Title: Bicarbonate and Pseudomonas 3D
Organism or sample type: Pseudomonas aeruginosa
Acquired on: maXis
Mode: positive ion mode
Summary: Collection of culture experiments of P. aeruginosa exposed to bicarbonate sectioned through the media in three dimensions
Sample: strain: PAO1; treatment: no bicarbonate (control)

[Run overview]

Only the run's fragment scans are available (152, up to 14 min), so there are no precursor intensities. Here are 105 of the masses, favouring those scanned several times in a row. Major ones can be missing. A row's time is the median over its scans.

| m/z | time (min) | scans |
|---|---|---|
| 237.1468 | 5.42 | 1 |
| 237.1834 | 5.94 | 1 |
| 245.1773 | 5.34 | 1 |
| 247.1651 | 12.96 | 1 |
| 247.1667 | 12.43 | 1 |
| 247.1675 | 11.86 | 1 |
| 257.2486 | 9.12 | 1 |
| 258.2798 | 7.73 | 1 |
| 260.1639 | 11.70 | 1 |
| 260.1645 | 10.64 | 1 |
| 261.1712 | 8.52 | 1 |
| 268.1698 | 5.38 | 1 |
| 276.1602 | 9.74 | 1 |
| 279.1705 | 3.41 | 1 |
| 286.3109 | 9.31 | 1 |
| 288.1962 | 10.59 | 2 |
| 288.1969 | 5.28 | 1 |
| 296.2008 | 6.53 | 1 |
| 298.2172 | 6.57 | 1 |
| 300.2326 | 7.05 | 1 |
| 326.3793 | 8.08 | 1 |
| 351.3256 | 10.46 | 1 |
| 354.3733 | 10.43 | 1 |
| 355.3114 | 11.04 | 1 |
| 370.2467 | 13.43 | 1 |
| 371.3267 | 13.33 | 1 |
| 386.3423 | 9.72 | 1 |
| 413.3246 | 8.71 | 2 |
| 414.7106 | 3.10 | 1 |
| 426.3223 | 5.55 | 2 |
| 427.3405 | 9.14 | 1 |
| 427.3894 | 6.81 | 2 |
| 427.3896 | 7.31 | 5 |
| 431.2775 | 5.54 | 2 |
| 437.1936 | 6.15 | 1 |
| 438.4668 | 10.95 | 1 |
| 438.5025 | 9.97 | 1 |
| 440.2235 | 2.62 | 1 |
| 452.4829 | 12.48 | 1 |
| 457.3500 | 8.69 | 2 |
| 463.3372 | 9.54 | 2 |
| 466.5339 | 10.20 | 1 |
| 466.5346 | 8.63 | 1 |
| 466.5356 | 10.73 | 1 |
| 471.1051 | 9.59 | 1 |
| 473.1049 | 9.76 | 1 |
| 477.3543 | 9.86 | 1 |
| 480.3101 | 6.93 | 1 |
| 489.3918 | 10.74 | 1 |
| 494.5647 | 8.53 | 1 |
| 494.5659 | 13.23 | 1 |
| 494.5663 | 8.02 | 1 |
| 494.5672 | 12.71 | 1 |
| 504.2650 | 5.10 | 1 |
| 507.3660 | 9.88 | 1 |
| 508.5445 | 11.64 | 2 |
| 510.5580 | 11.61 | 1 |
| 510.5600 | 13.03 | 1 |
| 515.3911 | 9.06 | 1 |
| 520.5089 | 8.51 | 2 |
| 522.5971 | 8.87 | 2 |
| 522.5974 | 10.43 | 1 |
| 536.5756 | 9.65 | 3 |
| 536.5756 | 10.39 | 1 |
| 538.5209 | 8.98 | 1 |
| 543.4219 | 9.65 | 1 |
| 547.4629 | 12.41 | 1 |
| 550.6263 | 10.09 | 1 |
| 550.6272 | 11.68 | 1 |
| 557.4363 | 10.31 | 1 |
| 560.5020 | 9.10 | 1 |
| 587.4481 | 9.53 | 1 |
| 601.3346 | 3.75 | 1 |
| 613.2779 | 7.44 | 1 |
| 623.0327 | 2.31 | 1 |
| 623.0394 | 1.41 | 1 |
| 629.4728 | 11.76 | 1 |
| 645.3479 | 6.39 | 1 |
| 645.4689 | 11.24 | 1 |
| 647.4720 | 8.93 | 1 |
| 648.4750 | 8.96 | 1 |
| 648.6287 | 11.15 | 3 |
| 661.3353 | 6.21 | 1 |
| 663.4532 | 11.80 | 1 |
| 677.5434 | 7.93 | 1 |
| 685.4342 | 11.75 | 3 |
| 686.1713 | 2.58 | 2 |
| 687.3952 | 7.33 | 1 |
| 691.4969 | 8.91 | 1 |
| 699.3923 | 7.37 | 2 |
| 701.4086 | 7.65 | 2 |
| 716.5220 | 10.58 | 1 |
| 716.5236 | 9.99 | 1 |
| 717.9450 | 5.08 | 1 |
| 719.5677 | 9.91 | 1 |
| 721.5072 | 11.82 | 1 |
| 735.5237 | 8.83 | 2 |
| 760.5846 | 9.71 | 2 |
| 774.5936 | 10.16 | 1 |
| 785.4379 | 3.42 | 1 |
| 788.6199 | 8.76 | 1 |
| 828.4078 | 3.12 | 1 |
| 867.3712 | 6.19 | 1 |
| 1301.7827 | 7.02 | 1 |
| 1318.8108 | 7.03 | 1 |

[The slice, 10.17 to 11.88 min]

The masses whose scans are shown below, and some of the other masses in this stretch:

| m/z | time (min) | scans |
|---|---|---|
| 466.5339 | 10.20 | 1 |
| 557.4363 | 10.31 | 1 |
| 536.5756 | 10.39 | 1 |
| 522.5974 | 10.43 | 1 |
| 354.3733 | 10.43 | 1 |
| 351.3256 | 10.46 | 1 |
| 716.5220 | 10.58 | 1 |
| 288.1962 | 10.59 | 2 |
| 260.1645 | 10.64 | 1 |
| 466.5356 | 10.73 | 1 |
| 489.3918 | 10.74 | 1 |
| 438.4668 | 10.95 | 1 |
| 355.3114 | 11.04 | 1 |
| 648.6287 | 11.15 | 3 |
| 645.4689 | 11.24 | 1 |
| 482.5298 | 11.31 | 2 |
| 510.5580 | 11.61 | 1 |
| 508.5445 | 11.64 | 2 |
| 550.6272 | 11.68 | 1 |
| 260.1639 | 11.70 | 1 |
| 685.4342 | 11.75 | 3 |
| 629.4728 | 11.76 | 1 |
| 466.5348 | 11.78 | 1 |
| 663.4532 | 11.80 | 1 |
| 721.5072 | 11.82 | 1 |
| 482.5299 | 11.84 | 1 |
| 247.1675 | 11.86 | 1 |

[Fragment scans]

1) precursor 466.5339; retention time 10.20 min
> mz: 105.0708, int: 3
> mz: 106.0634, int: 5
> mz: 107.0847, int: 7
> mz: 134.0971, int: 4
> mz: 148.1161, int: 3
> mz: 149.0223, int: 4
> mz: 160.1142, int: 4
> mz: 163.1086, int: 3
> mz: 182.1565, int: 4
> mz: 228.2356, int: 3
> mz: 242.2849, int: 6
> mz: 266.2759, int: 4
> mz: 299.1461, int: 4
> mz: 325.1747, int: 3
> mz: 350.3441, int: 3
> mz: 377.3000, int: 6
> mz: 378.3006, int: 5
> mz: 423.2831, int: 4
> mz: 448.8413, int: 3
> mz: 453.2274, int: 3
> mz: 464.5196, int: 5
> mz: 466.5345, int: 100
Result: Ion formula probably C32H68N+.

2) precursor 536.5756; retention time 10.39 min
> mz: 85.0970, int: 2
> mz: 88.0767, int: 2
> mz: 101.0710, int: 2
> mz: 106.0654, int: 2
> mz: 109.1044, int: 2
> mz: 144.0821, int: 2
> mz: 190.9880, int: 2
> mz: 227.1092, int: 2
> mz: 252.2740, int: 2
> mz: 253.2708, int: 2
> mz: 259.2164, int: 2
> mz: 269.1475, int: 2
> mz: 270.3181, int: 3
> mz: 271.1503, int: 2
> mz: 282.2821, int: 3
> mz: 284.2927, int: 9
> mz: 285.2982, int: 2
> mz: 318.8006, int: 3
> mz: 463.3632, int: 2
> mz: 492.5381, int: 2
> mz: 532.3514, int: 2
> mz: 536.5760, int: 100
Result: Ion formula probably C36H74NO+. A better scan would help confirm this.

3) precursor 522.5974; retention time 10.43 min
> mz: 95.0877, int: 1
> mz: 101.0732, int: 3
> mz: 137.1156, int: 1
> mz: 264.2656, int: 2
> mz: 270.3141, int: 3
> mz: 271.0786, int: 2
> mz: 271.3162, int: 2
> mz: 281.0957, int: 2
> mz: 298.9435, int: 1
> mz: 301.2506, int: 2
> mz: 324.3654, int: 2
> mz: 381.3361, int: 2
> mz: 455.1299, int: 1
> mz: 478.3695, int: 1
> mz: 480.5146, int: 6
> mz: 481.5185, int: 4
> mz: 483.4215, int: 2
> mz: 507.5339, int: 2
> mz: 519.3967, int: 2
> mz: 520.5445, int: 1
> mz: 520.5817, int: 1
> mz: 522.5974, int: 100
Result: Ion formula probably C36H76N+.

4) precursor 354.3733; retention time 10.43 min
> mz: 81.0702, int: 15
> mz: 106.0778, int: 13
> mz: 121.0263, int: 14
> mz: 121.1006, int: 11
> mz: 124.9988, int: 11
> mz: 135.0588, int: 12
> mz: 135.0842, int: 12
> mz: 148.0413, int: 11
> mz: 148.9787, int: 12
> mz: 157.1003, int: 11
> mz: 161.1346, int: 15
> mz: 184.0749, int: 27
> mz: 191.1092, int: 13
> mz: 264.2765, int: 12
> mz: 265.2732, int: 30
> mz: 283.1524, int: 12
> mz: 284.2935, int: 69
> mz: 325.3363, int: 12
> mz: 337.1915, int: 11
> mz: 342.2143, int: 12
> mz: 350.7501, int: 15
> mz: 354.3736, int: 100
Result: Low-mass fragments fit 121.1006 C9H13+, 81.0702 C6H9+.

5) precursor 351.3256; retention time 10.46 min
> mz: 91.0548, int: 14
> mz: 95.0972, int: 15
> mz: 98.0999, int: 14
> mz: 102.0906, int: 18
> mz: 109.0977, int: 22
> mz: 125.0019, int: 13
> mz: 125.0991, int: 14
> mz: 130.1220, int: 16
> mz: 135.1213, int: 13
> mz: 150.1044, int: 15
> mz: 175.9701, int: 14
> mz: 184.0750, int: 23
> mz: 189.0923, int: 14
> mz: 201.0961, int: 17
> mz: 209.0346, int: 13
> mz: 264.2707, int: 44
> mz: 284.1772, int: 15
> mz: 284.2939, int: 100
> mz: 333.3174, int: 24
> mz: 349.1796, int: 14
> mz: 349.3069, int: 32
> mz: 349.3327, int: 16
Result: Low-mass fragments fit 91.0548 C7H7+.

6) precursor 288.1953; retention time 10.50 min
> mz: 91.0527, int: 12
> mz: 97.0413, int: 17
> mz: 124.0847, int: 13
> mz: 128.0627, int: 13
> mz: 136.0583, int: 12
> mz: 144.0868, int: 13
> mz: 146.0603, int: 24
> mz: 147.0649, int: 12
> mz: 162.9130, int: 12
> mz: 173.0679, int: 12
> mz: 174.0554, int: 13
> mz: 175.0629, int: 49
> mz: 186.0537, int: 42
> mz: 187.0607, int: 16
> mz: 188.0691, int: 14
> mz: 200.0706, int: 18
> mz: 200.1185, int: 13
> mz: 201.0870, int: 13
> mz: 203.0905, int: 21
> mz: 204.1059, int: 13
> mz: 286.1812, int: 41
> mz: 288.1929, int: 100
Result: Ion formula probably C18H26NO2+.

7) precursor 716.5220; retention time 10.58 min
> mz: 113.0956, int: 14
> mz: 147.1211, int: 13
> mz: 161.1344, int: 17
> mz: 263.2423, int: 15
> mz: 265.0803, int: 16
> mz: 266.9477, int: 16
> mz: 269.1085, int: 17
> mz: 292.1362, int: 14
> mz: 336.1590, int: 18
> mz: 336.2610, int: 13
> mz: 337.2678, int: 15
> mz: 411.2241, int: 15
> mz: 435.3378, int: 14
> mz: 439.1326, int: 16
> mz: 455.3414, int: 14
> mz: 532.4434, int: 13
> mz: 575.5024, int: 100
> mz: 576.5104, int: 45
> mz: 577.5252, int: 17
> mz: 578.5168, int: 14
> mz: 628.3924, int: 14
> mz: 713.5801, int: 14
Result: Fragments are those of a phosphatidylethanolamine. Mass fits PE 34:2, C39H74NO8P, as [M+H]+.
Peaks:
113.0956 C7H13O+
575.5024 C37H67O4+ loss of C2H8NO4P
576.5104 C33H71NO4P+ loss of C6H4O4

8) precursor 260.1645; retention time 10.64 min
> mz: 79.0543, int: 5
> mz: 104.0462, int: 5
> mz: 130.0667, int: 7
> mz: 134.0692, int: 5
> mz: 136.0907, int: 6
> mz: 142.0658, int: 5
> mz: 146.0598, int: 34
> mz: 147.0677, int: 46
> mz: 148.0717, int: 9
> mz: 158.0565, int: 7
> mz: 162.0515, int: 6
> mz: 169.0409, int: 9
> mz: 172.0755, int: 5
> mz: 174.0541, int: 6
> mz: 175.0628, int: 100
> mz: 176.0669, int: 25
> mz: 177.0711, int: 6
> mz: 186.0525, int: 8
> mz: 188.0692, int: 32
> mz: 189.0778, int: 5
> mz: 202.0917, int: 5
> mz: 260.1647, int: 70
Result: [M+H]+ of C16H21NO2; a weak lead is 2-heptyl-3-hydroxy-4(1H)-Quinolone, CCCCCCCc1nc2ccccc2c(O)c1O or something close to it.
Structure candidates for C16H21NO2 [M+H]+, most likely first:
2-heptyl-3-hydroxy-4(1H)-Quinolone, CCCCCCCc1nc2ccccc2c(O)c1O (0.34)
none of these (0.66)
Peaks:
79.0543 C6H7+ loss of C10H15NO2
142.0658 C10H8N+ loss of C6H14O2
146.0598 C9H8NO+ loss of C7H14O
147.0677 C9H9NO+•
172.0755 C11H10NO+ loss of C5H12O
174.0541 C10H8NO2+ loss of C6H14
175.0628 C10H9NO2+•
188.0692 C11H10NO2+ loss of C5H12
260.1647 C16H22NO2+ (precursor)

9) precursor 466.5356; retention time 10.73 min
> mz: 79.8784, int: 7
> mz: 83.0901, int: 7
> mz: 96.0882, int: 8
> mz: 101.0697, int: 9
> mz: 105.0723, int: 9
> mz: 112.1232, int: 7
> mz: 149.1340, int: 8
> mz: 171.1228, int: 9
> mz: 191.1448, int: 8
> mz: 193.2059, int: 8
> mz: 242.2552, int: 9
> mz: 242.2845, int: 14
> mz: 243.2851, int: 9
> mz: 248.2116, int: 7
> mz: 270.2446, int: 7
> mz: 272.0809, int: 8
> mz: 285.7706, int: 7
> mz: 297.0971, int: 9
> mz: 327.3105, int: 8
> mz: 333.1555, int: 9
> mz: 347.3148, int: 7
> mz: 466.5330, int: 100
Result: Ion formula probably C32H68N+.

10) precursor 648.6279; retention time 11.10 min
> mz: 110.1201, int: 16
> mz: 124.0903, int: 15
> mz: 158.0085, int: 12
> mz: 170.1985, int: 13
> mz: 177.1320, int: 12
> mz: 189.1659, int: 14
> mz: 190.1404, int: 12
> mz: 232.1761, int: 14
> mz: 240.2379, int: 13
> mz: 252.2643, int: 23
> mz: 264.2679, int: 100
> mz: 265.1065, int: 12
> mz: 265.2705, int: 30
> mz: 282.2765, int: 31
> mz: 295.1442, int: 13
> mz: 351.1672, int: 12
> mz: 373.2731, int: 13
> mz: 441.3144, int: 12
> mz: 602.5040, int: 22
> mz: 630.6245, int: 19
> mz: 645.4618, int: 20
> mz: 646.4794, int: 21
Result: Fragments are those of a ceramide. Mass fits Cer 18:1;O2/24:1, C42H81NO3, as [M+H]+.
Peaks:
264.2679 C18H34N+
282.2765 C18H36NO+

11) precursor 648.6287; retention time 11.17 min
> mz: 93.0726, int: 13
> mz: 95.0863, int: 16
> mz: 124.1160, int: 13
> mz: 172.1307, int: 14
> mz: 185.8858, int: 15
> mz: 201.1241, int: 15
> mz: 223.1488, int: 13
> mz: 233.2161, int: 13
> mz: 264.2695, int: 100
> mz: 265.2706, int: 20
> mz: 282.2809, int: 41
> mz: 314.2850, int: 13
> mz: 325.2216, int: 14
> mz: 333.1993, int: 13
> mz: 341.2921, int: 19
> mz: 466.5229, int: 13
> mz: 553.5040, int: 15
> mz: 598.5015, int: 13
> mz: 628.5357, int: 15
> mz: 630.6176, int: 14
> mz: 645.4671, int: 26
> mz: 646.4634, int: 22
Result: ceramide; Cer 18:1;O2/24:1; C42H81NO3; [M+H]+.
Peaks:
95.0863 C7H11+
264.2695 C18H34N+
282.2809 C18H36NO+
314.2850 C22H36N+
630.6176 C42H80NO2+ loss of H2O

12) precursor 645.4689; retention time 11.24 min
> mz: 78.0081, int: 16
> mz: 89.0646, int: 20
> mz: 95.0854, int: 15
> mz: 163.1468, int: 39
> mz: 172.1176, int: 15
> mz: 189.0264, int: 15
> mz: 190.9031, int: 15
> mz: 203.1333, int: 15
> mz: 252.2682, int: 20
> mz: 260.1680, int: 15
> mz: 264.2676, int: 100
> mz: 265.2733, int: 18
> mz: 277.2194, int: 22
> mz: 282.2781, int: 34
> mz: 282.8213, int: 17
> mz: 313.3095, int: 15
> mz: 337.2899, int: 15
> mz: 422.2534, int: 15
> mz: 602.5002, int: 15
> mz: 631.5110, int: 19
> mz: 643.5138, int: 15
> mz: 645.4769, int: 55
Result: Low-mass fragments fit 95.0854 C7H11+.

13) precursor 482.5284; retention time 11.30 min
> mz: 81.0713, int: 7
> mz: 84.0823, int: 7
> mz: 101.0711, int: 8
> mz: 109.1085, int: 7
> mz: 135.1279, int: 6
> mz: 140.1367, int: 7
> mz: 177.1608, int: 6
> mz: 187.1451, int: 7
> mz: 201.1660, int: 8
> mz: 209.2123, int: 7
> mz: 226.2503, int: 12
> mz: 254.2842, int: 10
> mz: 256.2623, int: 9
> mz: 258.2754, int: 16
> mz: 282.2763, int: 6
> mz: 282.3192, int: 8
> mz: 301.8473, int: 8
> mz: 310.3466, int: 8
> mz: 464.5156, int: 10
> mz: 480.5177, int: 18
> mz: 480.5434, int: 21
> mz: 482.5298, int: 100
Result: The ion is C32H68NO+. A better scan would help confirm this.

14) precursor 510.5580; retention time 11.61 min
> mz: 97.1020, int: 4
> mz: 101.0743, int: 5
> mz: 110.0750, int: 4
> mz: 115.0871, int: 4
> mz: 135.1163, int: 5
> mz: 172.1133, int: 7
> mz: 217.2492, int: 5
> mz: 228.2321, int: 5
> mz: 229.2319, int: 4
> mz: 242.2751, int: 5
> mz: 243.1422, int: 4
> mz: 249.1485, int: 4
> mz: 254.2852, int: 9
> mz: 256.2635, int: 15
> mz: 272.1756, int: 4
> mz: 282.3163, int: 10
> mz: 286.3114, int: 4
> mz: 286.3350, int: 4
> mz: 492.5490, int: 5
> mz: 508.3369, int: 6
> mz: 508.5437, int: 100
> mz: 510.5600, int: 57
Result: The ion is C34H72NO+. A better scan would help confirm this.

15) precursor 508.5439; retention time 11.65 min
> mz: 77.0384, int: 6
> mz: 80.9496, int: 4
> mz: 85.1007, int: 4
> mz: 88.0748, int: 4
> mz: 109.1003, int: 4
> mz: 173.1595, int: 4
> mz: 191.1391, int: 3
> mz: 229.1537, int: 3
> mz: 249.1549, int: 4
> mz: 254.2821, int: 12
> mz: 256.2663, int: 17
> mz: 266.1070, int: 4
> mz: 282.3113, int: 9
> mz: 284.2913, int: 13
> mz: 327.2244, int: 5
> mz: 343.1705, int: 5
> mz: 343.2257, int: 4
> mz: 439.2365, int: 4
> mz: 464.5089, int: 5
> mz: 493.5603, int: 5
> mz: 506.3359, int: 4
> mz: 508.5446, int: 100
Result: Ion formula probably C34H70NO+. A better scan would help confirm this.

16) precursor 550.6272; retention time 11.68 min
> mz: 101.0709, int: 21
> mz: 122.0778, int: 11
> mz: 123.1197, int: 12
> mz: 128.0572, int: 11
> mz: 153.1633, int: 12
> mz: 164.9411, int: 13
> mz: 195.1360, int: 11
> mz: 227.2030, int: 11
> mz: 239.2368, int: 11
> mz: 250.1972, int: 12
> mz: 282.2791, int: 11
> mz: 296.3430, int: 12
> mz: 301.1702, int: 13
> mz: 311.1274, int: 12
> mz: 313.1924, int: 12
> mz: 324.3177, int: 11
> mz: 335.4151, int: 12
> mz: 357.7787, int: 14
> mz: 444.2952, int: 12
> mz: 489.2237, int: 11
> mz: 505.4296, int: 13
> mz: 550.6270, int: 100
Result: Ion formula probably C38H80N+. Much of the strong signal is not assigned to this ion.

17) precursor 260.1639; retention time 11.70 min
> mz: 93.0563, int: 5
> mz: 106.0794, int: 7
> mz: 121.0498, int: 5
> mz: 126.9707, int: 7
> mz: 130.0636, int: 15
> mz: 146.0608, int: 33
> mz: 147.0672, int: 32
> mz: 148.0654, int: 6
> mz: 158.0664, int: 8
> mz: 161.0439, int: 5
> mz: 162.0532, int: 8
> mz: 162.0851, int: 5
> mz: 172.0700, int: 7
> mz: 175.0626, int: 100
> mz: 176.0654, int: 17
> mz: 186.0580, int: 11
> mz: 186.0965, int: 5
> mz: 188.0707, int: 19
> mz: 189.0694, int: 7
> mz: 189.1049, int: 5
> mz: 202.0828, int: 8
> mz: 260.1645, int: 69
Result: Likely formula C16H21NO2 ([M+H]+, ion C16H22NO2+). Likely class: Quinolines and derivatives.
Structure candidates for C16H21NO2 [M+H]+, most likely first:
2-heptyl-3-hydroxy-4(1H)-Quinolone, CCCCCCCc1nc2ccccc2c(O)c1O (0.18)
none of these (0.82)
Peaks:
146.0608 C9H8NO+ loss of C7H14O
147.0672 C9H9NO+•
175.0626 C10H9NO2+•
188.0707 C11H10NO2+ loss of C5H12
260.1645 C16H22NO2+ (precursor)

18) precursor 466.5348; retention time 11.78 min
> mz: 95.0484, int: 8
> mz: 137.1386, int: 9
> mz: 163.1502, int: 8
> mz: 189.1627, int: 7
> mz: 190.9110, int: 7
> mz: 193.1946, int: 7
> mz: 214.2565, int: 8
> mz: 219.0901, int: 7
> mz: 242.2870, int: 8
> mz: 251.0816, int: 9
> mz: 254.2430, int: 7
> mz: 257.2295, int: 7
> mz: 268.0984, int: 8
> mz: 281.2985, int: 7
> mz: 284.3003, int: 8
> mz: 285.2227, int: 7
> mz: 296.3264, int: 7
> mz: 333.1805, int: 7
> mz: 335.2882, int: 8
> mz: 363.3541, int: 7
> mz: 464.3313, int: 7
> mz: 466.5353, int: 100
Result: Ion formula probably C32H68N+. A better scan would help confirm this.

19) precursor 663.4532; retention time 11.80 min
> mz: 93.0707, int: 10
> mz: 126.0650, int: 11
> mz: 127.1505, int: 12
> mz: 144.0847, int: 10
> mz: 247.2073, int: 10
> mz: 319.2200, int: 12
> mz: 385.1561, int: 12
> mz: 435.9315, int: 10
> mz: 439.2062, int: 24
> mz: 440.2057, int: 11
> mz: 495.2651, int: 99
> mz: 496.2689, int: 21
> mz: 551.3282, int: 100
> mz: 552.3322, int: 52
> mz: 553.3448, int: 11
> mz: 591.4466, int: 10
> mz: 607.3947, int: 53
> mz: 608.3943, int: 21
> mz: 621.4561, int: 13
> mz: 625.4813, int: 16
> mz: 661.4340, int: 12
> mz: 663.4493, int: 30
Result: Tentatively Tris(2,4-di-tert-butylphenyl)phosphate, CC(C)(C)c1ccc(OP(=O)(Oc2ccc(C(C)(C)C)cc2C(C)(C)C)Oc2ccc(C(C)(C)C)cc2C(C)(C)C)c(C(C)(C)C)c1 (C42H63O4P, [M+H]+).
Structure candidates for C42H63O4P [M+H]+, most likely first:
Tris(2,4-di-tert-butylphenyl)phosphate, CC(C)(C)c1ccc(OP(=O)(Oc2ccc(C(C)(C)C)cc2C(C)(C)C)Oc2ccc(C(C)(C)C)cc2C(C)(C)C)c(C(C)(C)C)c1 (0.50)
tris(3,5-ditert-butylphenyl) phosphate, CC(C)(C)c1cc(OP(=O)(Oc2cc(C(C)(C)C)cc(C(C)(C)C)c2)Oc2cc(C(C)(C)C)cc(C(C)(C)C)c2)cc(C(C)(C)C)c1 (0.05)
tris(3,4-ditert-butylphenyl) phosphate, CC(C)(C)c1ccc(OP(=O)(Oc2ccc(C(C)(C)C)c(C(C)(C)C)c2)Oc2ccc(C(C)(C)C)c(C(C)(C)C)c2)cc1C(C)(C)C (0.04)
tris(2,6-ditert-butylphenyl) phosphate, CC(C)(C)c1cccc(C(C)(C)C)c1OP(=O)(Oc1c(C(C)(C)C)cccc1C(C)(C)C)Oc1c(C(C)(C)C)cccc1C(C)(C)C (0.03)
tris(2,3-ditert-butylphenyl) phosphate, CC(C)(C)c1cccc(OP(=O)(Oc2cccc(C(C)(C)C)c2C(C)(C)C)Oc2cccc(C(C)(C)C)c2C(C)(C)C)c1C(C)(C)C (0.03)
none of these (0.35)
Peaks:
93.0707 C7H9+
385.1561 C22H26O4P+
495.2651 C30H40O4P+ loss of C12H24
551.3282 C34H48O4P+ loss of C8H16
552.3322 C34H49O4P+•
553.3448 C34H50O4P+ loss of C8H14
607.3947 C38H56O4P+ loss of C4H8
608.3943 C38H57O4P+•
663.4493 C42H64O4P+ (precursor)

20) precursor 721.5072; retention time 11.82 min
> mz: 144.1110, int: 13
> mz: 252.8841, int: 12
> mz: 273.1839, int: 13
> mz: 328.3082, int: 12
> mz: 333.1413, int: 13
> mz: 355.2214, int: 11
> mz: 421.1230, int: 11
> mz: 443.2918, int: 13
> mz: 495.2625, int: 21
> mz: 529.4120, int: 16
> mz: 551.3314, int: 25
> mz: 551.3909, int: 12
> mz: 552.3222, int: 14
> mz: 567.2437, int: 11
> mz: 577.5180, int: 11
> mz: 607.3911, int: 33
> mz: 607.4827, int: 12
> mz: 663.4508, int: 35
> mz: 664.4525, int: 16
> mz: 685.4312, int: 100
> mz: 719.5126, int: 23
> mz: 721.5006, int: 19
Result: Ion formula probably C44H70N2O4P+. This ion alone may not settle the call.

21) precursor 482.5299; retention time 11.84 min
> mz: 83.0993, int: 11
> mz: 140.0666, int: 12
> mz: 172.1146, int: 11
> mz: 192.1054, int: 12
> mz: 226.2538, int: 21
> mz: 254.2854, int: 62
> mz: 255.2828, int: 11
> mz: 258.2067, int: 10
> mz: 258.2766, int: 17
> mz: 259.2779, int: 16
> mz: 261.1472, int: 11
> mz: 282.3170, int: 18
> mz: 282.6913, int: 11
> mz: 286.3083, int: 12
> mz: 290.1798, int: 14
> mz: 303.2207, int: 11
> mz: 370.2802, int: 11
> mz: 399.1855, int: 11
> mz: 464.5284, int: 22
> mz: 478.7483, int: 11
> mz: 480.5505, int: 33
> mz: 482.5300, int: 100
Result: The ion is C32H68NO+. A better scan would help confirm this.

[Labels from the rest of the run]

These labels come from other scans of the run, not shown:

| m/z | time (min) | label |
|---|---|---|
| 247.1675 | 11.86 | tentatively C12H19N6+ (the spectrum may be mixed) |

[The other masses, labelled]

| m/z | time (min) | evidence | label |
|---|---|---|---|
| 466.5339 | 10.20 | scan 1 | tentatively C32H68N+ |
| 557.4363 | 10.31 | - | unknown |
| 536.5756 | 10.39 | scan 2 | tentatively C36H74NO+ |
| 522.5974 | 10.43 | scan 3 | tentatively C36H76N+ |
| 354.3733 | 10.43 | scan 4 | unknown |
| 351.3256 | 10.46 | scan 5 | unknown |
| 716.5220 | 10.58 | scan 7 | PE 34:2, C39H74NO8P [M+H]+ |
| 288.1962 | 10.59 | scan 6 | tentatively C18H26NO2+ |
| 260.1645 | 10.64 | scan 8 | tentatively 2-heptyl-3-hydroxy-4(1H)-Quinolone or an isomer, C16H21NO2 [M+H]+ |
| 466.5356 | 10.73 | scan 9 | tentatively C32H68N+ |
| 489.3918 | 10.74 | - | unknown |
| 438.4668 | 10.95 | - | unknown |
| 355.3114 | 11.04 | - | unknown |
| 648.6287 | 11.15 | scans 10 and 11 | Cer 18:1;O2/24:1, C42H81NO3 [M+H]+ |
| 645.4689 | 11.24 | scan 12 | unknown |
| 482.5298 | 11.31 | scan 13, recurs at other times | probably C32H68NO+ (perhaps background, or a peak's tail) |
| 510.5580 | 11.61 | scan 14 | probably C34H72NO+ |
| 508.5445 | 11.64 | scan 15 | tentatively C34H70NO+ |
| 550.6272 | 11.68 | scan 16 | tentatively C38H80N+ (the spectrum may be mixed) |
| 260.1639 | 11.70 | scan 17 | probably C16H21NO2 [M+H]+ |
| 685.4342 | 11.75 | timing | probably [M+Na]+ of the molecule that gives 663.4532 (tentatively Tris(2,4-di-tert-butylphenyl)phosphate), usually a lab contaminant |
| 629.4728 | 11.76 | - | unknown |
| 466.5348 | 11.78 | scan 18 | tentatively C32H68N+ |
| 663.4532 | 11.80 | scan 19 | tentatively Tris(2,4-di-tert-butylphenyl)phosphate, C42H63O4P [M+H]+, usually a lab contaminant |
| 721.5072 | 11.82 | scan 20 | tentatively C44H70N2O4P+ |
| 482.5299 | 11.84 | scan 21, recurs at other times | probably C32H68NO+ (perhaps background, or a peak's tail) |

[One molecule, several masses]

- At 11.80 min, 2 masses probably come from one molecule, tentatively Tris(2,4-di-tert-butylphenyl)phosphate (C42H63O4P), usually a lab contaminant: 663.4532 [M+H]+ and 685.4342 [M+Na]+.